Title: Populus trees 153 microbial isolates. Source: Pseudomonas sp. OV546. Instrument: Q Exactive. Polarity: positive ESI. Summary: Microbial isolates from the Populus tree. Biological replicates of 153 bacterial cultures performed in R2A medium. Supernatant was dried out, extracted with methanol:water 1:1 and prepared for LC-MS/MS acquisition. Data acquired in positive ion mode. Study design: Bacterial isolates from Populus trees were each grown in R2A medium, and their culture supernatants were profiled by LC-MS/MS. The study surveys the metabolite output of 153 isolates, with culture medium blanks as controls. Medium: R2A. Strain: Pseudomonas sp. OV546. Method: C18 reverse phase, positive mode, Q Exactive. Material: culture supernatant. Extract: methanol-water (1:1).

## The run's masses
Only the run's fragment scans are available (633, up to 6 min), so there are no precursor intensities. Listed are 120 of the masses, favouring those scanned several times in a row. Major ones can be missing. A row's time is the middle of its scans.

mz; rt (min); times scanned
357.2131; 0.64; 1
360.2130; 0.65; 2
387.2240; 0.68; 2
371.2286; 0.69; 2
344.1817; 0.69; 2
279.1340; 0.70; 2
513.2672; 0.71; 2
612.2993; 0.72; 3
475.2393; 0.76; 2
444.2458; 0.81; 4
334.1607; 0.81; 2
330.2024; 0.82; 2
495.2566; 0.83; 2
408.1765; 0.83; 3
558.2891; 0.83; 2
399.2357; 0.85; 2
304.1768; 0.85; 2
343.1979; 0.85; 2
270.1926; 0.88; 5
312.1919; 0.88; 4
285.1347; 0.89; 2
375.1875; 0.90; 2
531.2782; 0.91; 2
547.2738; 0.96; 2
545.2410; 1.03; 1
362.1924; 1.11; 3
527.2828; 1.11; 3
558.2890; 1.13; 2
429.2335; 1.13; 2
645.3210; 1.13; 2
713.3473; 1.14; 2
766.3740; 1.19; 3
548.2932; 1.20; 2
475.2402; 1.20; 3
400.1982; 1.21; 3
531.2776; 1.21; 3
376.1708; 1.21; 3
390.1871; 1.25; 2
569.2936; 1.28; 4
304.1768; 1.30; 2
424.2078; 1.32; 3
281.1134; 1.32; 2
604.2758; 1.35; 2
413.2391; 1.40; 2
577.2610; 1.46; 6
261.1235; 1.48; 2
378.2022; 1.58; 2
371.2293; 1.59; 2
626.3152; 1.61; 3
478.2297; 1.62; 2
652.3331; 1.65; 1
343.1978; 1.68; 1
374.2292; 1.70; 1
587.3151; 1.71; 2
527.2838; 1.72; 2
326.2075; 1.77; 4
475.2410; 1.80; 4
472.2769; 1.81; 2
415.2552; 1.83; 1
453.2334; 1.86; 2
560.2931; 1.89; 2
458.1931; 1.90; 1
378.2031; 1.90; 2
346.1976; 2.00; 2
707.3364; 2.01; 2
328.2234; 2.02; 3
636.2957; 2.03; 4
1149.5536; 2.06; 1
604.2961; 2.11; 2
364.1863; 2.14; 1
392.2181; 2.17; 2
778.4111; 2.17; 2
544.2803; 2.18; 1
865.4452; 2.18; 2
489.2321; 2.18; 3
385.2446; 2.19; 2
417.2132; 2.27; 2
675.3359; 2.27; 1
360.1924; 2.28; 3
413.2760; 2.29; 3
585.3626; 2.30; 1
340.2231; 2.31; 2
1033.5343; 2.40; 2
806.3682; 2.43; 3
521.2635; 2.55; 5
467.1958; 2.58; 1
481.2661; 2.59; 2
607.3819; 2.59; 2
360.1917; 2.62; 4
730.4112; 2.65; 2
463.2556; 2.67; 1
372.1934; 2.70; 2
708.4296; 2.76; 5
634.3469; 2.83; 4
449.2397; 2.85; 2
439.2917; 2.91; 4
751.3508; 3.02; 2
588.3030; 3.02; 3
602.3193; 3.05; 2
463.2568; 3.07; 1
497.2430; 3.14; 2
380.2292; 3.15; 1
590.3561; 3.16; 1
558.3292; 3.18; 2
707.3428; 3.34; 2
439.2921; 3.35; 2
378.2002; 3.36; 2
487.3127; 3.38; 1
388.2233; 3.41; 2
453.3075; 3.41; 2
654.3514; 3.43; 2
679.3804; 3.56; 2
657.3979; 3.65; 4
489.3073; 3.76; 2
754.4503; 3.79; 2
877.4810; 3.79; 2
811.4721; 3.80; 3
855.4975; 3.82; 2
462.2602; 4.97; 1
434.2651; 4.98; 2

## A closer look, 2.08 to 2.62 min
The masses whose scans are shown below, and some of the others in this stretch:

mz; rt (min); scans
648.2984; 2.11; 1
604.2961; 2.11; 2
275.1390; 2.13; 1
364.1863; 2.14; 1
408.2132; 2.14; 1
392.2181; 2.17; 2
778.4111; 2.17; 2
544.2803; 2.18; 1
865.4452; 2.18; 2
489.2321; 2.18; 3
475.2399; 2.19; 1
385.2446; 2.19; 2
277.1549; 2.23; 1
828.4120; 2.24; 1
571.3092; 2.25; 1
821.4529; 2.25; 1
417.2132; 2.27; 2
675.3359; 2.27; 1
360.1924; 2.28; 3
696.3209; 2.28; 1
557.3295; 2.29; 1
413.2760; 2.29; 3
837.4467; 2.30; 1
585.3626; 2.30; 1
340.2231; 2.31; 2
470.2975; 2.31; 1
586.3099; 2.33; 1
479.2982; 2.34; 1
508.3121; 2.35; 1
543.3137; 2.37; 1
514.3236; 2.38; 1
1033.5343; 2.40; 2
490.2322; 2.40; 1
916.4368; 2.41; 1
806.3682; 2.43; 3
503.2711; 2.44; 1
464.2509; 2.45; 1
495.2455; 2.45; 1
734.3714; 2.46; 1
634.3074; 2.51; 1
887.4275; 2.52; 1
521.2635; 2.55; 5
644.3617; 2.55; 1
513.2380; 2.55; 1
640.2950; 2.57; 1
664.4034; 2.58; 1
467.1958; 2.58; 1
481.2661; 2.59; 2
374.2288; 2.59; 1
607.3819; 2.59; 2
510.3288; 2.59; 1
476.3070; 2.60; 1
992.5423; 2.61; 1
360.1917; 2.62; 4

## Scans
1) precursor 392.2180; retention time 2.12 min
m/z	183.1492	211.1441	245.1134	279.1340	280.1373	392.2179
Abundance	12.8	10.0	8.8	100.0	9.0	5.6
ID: Tentatively Ile-Pro-Tyr, CCC(C)C(N)C(=O)N1CCCC1C(=O)NC(Cc1ccc(O)cc1)C(=O)O or a related isomer (C20H29N3O5, [M+H]+).
Peak assignments: 183.1492: C10H19N2O+ | 211.1441: C11H19N2O2+ (C9H11NO3 lost) | 245.1134: C10H17N2O5+ (C10H13N lost) | 279.1340: C14H19N2O4+ (C6H11NO lost) | 392.2179: C20H30N3O5+ precursor
Chance of each structure for C20H29N3O5 [M+H]+: Ile-Pro-Tyr, CCC(C)C(N)C(=O)N1CCCC1C(=O)NC(Cc1ccc(O)cc1)C(=O)O (0.16) | Leu-Pro-Tyr, CC(C)CC(N)C(=O)N1CCCC1C(=O)NC(Cc1ccc(O)cc1)C(=O)O (0.11) | not listed (0.73)

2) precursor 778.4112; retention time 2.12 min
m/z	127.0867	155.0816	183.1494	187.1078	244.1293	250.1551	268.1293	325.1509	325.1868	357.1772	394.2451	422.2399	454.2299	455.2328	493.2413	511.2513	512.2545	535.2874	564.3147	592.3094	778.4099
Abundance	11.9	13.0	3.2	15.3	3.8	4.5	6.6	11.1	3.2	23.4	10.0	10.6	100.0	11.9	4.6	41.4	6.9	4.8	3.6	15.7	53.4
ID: Likely formula C35H55N9O11 ([M+H]+, ion C35H56N9O11+).
Peak assignments: 127.0867: C6H11N2O+ | 155.0816: C7H11N2O2+ | 187.1078: C8H15N2O3+ | 250.1551: C13H20N3O2+ | 268.1293: C12H18N3O4+ | 325.1509: C14H21N4O5+ | 511.2513: C22H35N6O8+ | 592.3094: C27H42N7O8+ (C8H14N2O3 lost) | 778.4099: C35H56N9O11+ precursor
Chance of each structure for C35H55N9O11 [M+H]+: CC(C)CC(NC(=O)C1CCCN1C(=O)CN)C(=O)NCC(=O)N1CCCC1C(=O)N1CC(O)CC1C(=O)NCC(=O)N1CCCC1C(=O)NC(C)C(=O)O (in silico) (0.11) | not listed (0.89)

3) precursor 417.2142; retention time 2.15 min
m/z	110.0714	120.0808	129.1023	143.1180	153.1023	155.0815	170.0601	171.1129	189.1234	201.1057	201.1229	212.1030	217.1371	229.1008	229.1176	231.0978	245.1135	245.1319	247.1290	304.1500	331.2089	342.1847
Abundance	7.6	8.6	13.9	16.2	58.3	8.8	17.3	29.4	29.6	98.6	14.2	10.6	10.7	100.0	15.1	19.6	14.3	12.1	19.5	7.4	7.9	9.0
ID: By mass alone: 171.1129 C8H15N2O2+, 155.0815 C7H11N2O2+, 153.1023 C8H13N2O+, 143.1180 C7H15N2O+, 110.0714 C5H8N3+. Formula: undetermined. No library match.

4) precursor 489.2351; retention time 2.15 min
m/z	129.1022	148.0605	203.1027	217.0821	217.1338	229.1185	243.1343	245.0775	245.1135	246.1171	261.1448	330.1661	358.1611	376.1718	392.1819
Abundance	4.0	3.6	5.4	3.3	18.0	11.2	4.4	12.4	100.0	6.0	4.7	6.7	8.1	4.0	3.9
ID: Candidate ion formulas, none certain: C24H33N4O7+, score 0.10. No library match.

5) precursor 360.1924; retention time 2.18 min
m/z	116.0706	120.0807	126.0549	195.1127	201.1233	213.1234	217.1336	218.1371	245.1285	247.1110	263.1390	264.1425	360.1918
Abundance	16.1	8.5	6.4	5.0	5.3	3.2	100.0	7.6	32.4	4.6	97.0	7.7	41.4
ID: Tentatively Pro-Pro-Phe, O=C(O)C(Cc1ccccc1)NC(=O)C1CCCN1C(=O)C1CCCN1 or a related isomer (C19H25N3O4, [M+H]+).
Peak assignments: 116.0706: C5H10NO2+ | 126.0549: C6H8NO2+ | 195.1127: C10H15N2O2+ (C9H11NO2 lost) | 201.1233: C9H17N2O3+ (C10H9NO lost) | 217.1336: C13H17N2O+ (C6H9NO3 lost) | 245.1285: C14H17N2O2+ (C5H9NO2 lost) | 263.1390: C14H19N2O3+ (C5H7NO lost) | 360.1918: C19H26N3O4+ precursor

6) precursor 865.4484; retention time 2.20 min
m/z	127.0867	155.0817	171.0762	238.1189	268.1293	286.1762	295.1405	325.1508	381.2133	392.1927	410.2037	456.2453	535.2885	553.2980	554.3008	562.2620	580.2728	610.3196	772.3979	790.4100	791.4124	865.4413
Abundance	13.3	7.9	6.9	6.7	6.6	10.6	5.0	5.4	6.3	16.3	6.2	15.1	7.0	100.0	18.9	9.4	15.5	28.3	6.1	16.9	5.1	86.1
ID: By mass alone: 171.0762 C7H11N2O3+, 155.0817 C7H11N2O2+, 127.0867 C6H11N2O+. Formula: undetermined. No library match.

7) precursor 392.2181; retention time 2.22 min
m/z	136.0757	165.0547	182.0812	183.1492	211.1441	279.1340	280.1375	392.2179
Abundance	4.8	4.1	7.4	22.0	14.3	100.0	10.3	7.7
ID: Tentatively Ile-Pro-Tyr, CCC(C)C(N)C(=O)N1CCCC1C(=O)NC(Cc1ccc(O)cc1)C(=O)O or a related isomer (C20H29N3O5, [M+H]+).
Peak assignments: 165.0547: C9H9O3+ | 182.0812: C9H12NO3+ | 183.1492: C10H19N2O+ | 211.1441: C11H19N2O2+ (C9H11NO3 lost) | 279.1340: C14H19N2O4+ (C6H11NO lost) | 392.2179: C20H30N3O5+ precursor
Chance of each structure for C20H29N3O5 [M+H]+: Ile-Pro-Tyr, CCC(C)C(N)C(=O)N1CCCC1C(=O)NC(Cc1ccc(O)cc1)C(=O)O (0.16) | Leu-Pro-Tyr, CC(C)CC(N)C(=O)N1CCCC1C(=O)NC(Cc1ccc(O)cc1)C(=O)O (0.11) | not listed (0.73)

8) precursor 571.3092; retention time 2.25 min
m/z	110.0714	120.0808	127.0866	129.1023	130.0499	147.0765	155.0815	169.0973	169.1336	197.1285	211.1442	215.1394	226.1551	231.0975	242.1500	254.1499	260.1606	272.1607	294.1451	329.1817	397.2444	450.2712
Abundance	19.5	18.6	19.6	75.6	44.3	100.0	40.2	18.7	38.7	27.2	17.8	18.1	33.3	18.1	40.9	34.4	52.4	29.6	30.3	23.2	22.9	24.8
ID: Likely formula C25H42N6O9 ([M+H]+, ion C25H43N6O9+).
Peak assignments: 110.0714: C5H8N3+ | 127.0866: C6H11N2O+ | 130.0499: C5H8NO3+ | 147.0765: C5H11N2O3+ | 155.0815: C7H11N2O2+ | 169.0973: C8H13N2O2+ | 169.1336: C9H17N2O+ | 197.1285: C10H17N2O2+ | 211.1442: C11H19N2O2+ | 215.1394: C10H19N2O3+ | 226.1551: C11H20N3O2+ | 231.0975: C9H15N2O5+ | 242.1500: C11H20N3O3+ | 254.1499: C12H20N3O3+ | 260.1606: C11H22N3O4+ | 272.1607: C12H22N3O4+ | 294.1451: C14H20N3O4+

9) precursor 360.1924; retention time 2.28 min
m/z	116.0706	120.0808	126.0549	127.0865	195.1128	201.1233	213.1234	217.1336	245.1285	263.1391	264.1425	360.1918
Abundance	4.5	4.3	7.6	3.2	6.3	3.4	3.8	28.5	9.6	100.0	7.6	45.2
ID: Tentatively Pro-Pro-Phe, O=C(O)C(Cc1ccccc1)NC(=O)C1CCCN1C(=O)C1CCCN1 or a related isomer (C19H25N3O4, [M+H]+). Class: Polypeptides.
Peak assignments: 116.0706: C5H10NO2+ | 126.0549: C6H8NO2+ | 195.1128: C10H15N2O2+ (C9H11NO2 lost) | 217.1336: C13H17N2O+ (C6H9NO3 lost) | 245.1285: C14H17N2O2+ (C5H9NO2 lost) | 263.1391: C14H19N2O3+ (C5H7NO lost) | 360.1918: C19H26N3O4+ precursor

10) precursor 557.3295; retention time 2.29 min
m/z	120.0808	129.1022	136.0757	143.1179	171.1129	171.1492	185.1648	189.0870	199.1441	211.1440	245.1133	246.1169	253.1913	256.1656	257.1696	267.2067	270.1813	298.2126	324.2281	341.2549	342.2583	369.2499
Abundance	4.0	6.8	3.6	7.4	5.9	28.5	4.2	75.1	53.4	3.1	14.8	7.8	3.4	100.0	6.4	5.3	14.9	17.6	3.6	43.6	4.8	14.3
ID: Likely formula C25H44N6O8 ([M+H]+, ion C25H45N6O8+).
Peak assignments: 143.1179: C7H15N2O+ | 171.1129: C8H15N2O2+ | 171.1492: C9H19N2O+ | 185.1648: C10H21N2O+ | 189.0870: C7H13N2O4+ | 199.1441: C10H19N2O2+ | 245.1133: C10H17N2O5+ | 256.1656: C12H22N3O3+ | 267.2067: C15H27N2O2+ | 270.1813: C13H24N3O3+ | 298.2126: C15H28N3O3+ | 341.2549: C17H33N4O3+

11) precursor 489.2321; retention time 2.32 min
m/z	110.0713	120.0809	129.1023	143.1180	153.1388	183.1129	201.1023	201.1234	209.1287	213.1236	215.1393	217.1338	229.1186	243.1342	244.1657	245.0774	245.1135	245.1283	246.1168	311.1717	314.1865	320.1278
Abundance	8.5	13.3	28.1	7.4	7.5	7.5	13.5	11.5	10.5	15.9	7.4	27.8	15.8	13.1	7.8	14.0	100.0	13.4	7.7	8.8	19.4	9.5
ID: By mass alone: 153.1388 C9H17N2+, 143.1180 C7H15N2O+, 110.0713 C5H8N3+. Formula: undetermined. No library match.

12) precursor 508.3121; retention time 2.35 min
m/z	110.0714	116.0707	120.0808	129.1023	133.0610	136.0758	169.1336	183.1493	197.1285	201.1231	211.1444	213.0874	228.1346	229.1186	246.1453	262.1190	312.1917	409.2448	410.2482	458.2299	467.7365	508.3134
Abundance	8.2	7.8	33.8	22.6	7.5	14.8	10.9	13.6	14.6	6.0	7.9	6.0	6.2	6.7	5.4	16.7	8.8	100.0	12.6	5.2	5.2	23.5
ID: Likely formula C25H41N5O6 ([M+H]+, ion C25H42N5O6+). Class: Polypeptides.
Peak assignments: 110.0714: C5H8N3+ | 116.0707: C5H10NO2+ | 133.0610: C4H9N2O3+ | 169.1336: C9H17N2O+ | 183.1493: C10H19N2O+ | 197.1285: C10H17N2O2+ | 201.1231: C9H17N2O3+ | 211.1444: C11H19N2O2+ | 213.0874: C9H13N2O4+ | 228.1346: C10H18N3O3+ | 229.1186: C10H17N2O4+ | 246.1453: C10H20N3O4+ | 262.1190: C13H16N3O3+ | 312.1917: C15H26N3O4+ (C10H16N2O2 lost) | 409.2448: C20H33N4O5+ (C5H9NO lost) | 508.3134: C25H42N5O6+ precursor

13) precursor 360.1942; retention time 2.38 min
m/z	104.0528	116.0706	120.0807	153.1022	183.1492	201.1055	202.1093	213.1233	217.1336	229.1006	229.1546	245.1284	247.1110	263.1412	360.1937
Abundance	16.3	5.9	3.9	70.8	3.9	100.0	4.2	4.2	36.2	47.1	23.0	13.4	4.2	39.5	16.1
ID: Likely formula C16H29N3O4S ([M+H]+, ion C16H30N3O4S+).
Peak assignments: 104.0528: C4H10NS+ | 116.0706: C5H10NO2+ | 153.1022: C8H13N2O+ | 201.1055: C9H17N2OS+ (C7H13NO3 lost) | 213.1233: C10H17N2O3+ (C6H13NOS lost) | 217.1336: C13H17N2O+ | 229.1006: C10H17N2O2S+ (C6H13NO2 lost) | 229.1546: C11H21N2O3+ (C5H9NOS lost) | 245.1284: C14H17N2O2+ | 247.1110: C10H19N2O3S+ (C6H11NO lost) | 360.1937: C16H30N3O4S+ precursor

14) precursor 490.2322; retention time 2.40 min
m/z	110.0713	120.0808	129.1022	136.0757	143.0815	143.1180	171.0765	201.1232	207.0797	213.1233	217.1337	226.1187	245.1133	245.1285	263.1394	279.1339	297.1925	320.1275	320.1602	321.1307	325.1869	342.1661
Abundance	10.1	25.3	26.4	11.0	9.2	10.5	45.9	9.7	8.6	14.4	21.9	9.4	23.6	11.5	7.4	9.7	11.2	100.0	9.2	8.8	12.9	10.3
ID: By mass alone: 171.0765 C7H11N2O3+, 143.1180 C7H15N2O+, 143.0815 C6H11N2O2+, 110.0713 C5H8N3+. Formula: undetermined. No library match.

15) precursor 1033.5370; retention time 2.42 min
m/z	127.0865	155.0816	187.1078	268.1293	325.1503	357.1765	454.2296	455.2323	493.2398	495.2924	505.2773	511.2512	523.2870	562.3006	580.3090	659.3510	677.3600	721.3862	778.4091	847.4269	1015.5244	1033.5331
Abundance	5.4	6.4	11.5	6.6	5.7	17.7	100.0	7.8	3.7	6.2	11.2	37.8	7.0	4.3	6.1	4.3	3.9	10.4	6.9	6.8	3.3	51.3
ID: By mass alone: 155.0816 C7H11N2O2+, 127.0865 C6H11N2O+. Formula: undetermined. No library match.

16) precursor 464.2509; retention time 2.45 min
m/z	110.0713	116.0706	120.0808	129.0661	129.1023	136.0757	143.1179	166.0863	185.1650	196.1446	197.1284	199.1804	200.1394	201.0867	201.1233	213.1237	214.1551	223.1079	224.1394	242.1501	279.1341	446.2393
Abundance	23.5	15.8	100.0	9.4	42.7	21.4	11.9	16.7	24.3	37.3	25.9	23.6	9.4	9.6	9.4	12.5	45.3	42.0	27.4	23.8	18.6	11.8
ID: Likely formula C22H33N5O6 ([M+H]+, ion C22H34N5O6+). Class: Polypeptides.
Peak assignments: 110.0713: C5H8N3+ | 116.0706: C5H10NO2+ | 129.0661: C5H9N2O2+ | 143.1179: C7H15N2O+ | 166.0863: C9H12NO2+ | 185.1650: C10H21N2O+ | 196.1446: C10H18N3O+ | 197.1284: C10H17N2O2+ | 199.1804: C11H23N2O+ | 200.1394: C9H18N3O2+ | 201.0867: C8H13N2O4+ | 201.1233: C9H17N2O3+ | 213.1237: C10H17N2O3+ | 214.1551: C10H20N3O2+ | 223.1079: C11H15N2O3+ | 224.1394: C11H18N3O2+ | 242.1501: C11H20N3O3+ | 279.1341: C14H19N2O4+ (C8H15N3O2 lost) | 446.2393: C22H32N5O5+ (H2O lost)

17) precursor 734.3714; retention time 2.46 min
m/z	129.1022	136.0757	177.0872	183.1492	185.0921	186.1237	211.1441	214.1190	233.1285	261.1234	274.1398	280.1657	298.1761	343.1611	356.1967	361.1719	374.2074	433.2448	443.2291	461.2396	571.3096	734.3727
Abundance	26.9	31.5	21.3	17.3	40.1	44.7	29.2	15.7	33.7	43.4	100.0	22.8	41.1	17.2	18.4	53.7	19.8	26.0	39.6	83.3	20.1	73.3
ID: Likely formula C34H51N7O11 ([M+H]+, ion C34H52N7O11+).
Peak assignments: 177.0872: C6H13N2O4+ | 183.1492: C10H19N2O+ | 185.0921: C8H13N2O3+ | 186.1237: C8H16N3O2+ | 211.1441: C11H19N2O2+ | 214.1190: C9H16N3O3+ | 233.1285: C13H17N2O2+ | 261.1234: C14H17N2O3+ | 274.1398: C11H20N3O5+ | 280.1657: C14H22N3O3+ | 298.1761: C14H24N3O4+ | 356.1967: C20H26N3O3+ | 374.2074: C20H28N3O4+ | 734.3727: C34H52N7O11+ precursor

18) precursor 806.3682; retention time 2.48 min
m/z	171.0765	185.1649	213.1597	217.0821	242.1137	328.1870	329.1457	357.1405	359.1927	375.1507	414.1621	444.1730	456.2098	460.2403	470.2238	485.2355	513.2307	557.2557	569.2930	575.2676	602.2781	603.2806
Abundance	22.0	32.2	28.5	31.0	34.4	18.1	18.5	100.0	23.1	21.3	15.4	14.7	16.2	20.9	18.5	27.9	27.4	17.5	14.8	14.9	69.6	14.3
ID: By mass alone: 171.0765 C7H11N2O3+. Formula: undetermined. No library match.

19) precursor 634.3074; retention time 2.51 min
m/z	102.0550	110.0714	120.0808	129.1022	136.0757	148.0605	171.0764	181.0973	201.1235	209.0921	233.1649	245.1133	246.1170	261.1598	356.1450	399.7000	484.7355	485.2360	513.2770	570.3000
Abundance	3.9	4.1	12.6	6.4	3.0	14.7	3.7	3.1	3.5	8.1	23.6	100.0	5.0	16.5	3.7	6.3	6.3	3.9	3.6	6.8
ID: Likely formula C30H43N5O10 ([M+H]+, ion C30H44N5O10+).
Peak assignments: 110.0714: C5H8N3+ | 148.0605: C5H10NO4+ | 209.0921: C10H13N2O3+ | 233.1649: C14H21N2O+ | 245.1133: C10H17N2O5+ | 261.1598: C15H21N2O2+

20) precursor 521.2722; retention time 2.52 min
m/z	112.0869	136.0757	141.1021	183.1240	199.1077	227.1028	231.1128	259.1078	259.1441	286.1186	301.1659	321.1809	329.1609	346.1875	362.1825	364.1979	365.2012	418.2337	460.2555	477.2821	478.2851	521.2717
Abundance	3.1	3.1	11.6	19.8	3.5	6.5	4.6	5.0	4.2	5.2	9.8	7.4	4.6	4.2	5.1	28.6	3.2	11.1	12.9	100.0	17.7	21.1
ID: Tentative composition C24H37N6O7+.
Peak assignments: 141.1021: C7H13N2O+ | 183.1240: C8H15N4O+ | 227.1028: C10H15N2O4+ | 231.1128: C13H15N2O2+ | 259.1078: C14H15N2O3+ | 259.1441: C15H19N2O2+ | 286.1186: C15H16N3O3+ | 321.1809: C17H25N2O4+ | 362.1825: C17H24N5O4+ (C7H13NO3 lost) | 364.1979: C17H26N5O4+ (C7H11NO3 lost) | 418.2337: C22H32N3O5+ (C2H5N3O2 lost) | 460.2555: C23H34N5O5+ (CH3NO2 lost) | 477.2821: C23H37N6O5+ (CO2 lost) | 521.2717: C24H37N6O7+ precursor

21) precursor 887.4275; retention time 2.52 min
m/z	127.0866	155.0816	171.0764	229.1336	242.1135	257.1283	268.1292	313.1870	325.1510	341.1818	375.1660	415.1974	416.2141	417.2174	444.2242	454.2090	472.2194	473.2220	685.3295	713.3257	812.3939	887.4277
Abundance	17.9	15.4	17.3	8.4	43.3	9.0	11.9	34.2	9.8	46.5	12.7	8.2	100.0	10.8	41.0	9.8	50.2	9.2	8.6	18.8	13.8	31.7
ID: Likely formula C40H58N10O13 ([M+H]+, ion C40H59N10O13+).
Peak assignments: 127.0866: C6H11N2O+ | 155.0816: C7H11N2O2+ | 171.0764: C7H11N2O3+ | 229.1336: C14H17N2O+ | 242.1135: C10H16N3O4+ | 257.1283: C15H17N2O2+ | 268.1292: C12H18N3O4+ | 713.3257: C33H45N8O10+ (C7H14N2O3 lost) | 812.3939: C38H54N9O11+ (C2H5NO2 lost) | 887.4277: C40H59N10O13+ precursor

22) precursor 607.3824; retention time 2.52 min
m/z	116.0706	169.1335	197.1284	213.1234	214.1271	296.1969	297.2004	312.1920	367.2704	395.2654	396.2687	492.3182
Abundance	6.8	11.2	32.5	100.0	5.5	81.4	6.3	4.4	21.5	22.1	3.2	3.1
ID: Tentatively CC(C)C(NC(=O)C1CCCN1)C(=O)NC(C(=O)NC(C(=O)N1CCCC1C(=O)N1CCCC1C(=O)O)C(C)C)C(C)C or a related isomer (C30H50N6O7, [M+H]+).
Peak assignments: 116.0706: C5H10NO2+ | 169.1335: C9H17N2O+ | 197.1284: C10H17N2O2+ | 213.1234: C10H17N2O3+ | 296.1969: C15H26N3O3+ | 312.1920: C15H26N3O4+ | 395.2654: C20H35N4O4+

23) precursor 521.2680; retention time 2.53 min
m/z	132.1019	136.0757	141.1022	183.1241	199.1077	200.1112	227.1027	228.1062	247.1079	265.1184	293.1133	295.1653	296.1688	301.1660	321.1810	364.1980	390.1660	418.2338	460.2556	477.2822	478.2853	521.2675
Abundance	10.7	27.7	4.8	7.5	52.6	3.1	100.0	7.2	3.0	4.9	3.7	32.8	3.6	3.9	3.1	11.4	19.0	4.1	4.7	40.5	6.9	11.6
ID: By mass alone: 132.1019 C6H14NO2+. Formula: undetermined. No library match.

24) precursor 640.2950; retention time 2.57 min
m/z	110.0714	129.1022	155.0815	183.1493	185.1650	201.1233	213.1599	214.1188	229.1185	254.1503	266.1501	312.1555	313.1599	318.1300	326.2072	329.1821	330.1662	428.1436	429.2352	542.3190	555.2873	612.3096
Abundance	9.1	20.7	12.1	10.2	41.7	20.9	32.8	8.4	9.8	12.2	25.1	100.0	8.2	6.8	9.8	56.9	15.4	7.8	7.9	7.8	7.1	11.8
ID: Likely formula C25H46N5O12P ([M+H]+, ion C25H47N5O12P+).
Peak assignments: 110.0714: C5H8N3+ | 155.0815: C7H11N2O2+ | 183.1493: C10H19N2O+ | 185.1650: C10H21N2O+ | 201.1233: C9H17N2O3+ | 213.1599: C11H21N2O2+ | 214.1188: C9H16N3O3+ | 229.1185: C10H17N2O4+ | 254.1503: C12H20N3O3+ | 266.1501: C13H20N3O3+ | 312.1555: C14H22N3O5+ | 318.1300: C12H20N3O7+ | 326.2072: C16H28N3O4+ | 330.1662: C14H24N3O6+ | 428.1436: C14H27N3O10P+ | 542.3190: C25H44N5O8+ (H3PO4 lost)

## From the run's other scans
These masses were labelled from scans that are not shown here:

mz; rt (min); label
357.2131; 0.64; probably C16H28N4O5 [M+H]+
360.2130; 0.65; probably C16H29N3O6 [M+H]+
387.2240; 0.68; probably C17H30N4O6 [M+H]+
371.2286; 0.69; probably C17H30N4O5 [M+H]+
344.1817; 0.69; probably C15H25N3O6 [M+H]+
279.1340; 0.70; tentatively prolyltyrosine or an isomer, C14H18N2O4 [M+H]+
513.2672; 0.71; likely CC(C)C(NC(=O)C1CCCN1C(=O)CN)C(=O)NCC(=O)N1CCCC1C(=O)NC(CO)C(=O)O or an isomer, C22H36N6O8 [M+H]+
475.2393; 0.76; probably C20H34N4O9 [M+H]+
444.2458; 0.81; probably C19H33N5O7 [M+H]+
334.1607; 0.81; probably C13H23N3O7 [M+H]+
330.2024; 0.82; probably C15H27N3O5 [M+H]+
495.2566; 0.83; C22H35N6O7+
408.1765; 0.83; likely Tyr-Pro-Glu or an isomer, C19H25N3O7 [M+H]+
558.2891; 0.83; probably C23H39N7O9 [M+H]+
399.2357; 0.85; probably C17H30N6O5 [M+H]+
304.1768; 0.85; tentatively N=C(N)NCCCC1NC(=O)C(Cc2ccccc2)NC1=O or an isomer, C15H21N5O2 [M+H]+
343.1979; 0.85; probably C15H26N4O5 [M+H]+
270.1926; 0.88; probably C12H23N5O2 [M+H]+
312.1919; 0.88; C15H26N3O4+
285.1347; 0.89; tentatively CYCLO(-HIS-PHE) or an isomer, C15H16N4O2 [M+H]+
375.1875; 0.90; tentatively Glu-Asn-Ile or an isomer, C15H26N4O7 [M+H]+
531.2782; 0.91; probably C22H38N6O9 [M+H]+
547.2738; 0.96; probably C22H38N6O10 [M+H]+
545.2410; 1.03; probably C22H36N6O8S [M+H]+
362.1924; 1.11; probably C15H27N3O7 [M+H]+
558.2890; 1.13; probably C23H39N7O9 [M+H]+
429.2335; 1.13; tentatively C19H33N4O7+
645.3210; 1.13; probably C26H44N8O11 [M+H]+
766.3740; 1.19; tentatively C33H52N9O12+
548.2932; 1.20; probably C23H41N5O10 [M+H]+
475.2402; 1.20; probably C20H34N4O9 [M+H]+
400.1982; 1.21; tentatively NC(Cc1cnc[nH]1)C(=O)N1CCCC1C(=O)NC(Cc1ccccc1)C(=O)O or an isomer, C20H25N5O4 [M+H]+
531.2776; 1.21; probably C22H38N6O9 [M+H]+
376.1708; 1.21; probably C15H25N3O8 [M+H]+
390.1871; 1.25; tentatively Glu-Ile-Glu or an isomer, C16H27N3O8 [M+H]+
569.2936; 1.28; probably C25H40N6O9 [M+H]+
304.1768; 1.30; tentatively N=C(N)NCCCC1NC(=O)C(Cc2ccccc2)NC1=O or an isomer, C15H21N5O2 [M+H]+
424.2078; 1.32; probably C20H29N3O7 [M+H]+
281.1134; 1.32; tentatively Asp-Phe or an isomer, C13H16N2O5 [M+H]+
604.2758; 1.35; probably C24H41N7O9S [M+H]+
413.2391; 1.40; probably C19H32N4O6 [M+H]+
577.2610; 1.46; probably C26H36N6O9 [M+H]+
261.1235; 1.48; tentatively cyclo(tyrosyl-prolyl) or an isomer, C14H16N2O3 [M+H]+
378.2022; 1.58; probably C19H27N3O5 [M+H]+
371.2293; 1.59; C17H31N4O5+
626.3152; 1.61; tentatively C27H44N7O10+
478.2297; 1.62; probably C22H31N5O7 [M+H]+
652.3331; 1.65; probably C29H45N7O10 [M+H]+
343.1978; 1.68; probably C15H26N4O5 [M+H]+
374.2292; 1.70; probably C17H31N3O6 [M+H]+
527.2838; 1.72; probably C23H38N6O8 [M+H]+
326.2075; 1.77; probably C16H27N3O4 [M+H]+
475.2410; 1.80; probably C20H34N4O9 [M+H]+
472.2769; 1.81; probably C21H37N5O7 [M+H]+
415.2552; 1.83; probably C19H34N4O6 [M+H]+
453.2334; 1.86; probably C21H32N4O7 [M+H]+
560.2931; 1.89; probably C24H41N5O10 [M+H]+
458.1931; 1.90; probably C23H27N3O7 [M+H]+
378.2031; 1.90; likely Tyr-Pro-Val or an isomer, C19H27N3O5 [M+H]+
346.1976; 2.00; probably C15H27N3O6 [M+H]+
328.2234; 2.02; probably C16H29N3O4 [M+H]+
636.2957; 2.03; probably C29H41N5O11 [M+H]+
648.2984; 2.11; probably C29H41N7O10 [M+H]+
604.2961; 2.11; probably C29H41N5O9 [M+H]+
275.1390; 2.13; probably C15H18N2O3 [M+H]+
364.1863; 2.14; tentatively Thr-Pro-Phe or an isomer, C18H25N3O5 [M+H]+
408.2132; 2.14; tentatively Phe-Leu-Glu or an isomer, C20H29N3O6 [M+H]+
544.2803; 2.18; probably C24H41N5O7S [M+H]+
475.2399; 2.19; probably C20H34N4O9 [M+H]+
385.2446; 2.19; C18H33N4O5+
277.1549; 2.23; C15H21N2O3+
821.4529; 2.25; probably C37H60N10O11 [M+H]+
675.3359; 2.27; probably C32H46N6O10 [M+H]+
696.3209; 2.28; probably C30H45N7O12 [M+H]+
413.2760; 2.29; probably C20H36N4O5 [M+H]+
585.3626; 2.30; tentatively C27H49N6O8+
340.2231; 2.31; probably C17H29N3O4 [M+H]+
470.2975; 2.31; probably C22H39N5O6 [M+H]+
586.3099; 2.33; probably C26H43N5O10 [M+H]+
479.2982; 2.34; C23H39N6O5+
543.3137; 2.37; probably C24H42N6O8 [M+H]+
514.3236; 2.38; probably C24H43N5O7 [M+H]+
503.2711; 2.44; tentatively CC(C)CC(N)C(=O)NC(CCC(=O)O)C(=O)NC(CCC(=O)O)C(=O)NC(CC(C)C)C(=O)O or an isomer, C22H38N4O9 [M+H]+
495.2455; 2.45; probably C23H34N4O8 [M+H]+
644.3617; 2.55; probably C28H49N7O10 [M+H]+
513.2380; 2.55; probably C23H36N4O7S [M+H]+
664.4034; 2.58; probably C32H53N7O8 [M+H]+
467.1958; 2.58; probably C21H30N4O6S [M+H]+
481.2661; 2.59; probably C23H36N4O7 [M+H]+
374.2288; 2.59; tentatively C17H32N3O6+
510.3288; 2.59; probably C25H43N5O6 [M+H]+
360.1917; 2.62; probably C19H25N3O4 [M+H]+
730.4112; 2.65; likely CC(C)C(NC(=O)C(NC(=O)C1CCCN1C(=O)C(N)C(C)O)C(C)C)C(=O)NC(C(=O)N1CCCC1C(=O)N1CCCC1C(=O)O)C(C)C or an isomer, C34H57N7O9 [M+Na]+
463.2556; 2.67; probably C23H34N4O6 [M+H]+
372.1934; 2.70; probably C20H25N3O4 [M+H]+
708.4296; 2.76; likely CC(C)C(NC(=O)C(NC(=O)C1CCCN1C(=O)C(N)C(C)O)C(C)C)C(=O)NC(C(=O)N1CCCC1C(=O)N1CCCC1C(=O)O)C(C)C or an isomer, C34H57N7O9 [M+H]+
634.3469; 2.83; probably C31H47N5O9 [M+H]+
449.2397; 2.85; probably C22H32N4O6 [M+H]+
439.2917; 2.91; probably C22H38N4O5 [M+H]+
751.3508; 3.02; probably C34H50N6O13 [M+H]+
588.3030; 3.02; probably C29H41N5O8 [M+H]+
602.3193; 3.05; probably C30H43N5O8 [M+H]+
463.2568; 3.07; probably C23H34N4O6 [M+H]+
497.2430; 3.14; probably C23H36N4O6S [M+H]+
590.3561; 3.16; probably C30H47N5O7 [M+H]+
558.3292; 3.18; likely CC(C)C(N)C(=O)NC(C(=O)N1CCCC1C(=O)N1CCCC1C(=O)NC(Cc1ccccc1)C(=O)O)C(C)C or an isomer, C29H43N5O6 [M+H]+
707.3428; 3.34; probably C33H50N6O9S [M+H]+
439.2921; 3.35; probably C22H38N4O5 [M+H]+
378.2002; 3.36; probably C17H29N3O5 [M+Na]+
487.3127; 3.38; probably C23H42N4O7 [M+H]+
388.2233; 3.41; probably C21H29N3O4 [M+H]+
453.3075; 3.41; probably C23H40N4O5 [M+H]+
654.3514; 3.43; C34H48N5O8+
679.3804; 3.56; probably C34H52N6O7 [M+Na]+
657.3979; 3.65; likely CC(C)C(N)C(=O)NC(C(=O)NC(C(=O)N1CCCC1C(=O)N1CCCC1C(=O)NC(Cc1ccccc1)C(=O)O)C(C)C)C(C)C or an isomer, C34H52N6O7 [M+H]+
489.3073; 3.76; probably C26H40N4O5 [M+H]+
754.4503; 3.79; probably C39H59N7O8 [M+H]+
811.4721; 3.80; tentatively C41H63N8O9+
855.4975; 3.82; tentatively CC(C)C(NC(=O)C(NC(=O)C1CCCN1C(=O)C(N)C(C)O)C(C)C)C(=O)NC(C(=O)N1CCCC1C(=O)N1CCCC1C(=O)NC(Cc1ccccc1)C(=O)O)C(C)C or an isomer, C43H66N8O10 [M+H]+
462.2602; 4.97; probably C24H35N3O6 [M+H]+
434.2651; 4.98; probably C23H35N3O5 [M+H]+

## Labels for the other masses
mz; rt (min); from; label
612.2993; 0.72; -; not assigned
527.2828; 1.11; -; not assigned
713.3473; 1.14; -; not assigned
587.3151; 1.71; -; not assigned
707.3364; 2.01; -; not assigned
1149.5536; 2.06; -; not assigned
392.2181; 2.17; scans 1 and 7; tentatively Ile-Pro-Tyr or an isomer, C20H29N3O5 [M+H]+
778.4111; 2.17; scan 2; probably C35H55N9O11 [M+H]+
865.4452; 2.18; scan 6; not assigned
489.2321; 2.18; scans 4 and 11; not assigned
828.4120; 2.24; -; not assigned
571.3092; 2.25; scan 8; probably C25H42N6O9 [M+H]+
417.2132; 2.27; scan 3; not assigned
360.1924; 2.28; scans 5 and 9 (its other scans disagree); tentatively Pro-Pro-Phe or an isomer, C19H25N3O4 [M+H]+
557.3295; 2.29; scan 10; probably C25H44N6O8 [M+H]+
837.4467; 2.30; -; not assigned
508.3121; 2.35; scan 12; probably C25H41N5O6 [M+H]+
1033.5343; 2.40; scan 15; not assigned
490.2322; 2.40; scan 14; not assigned
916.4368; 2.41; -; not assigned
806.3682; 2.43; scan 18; not assigned
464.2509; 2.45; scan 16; probably C22H33N5O6 [M+H]+
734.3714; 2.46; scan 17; probably C34H51N7O11 [M+H]+
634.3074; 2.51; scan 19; probably C30H43N5O10 [M+H]+
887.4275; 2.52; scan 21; probably C40H58N10O13 [M+H]+
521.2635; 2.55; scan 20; tentatively C24H37N6O7+
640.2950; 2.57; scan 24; probably C25H46N5O12P [M+H]+
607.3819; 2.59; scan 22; tentatively CC(C)C(NC(=O)C1CCCN1)C(=O)NC(C(=O)NC(C(=O)N1CCCC1C(=O)N1CCCC1C(=O)O)C(C)C)C(C)C or an isomer, C30H50N6O7 [M+H]+
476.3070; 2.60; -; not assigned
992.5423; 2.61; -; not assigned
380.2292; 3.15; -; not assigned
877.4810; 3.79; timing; probably [M+Na]+ of the molecule that gives 855.4975 (C43H66N8O10)

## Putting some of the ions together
- At 3.82 min, 2 masses probably come from one molecule, tentatively CC(C)C(NC(=O)C(NC(=O)C1CCCN1C(=O)C(N)C(C)O)C(C)C)C(=O)NC(C(=O)N1CCCC1C(=O)N1CCCC1C(=O)NC(Cc1ccccc1)C(=O)O)C(C)C or an isomer (C43H66N8O10): 855.4975 [M+H]+ and 877.4810 [M+Na]+.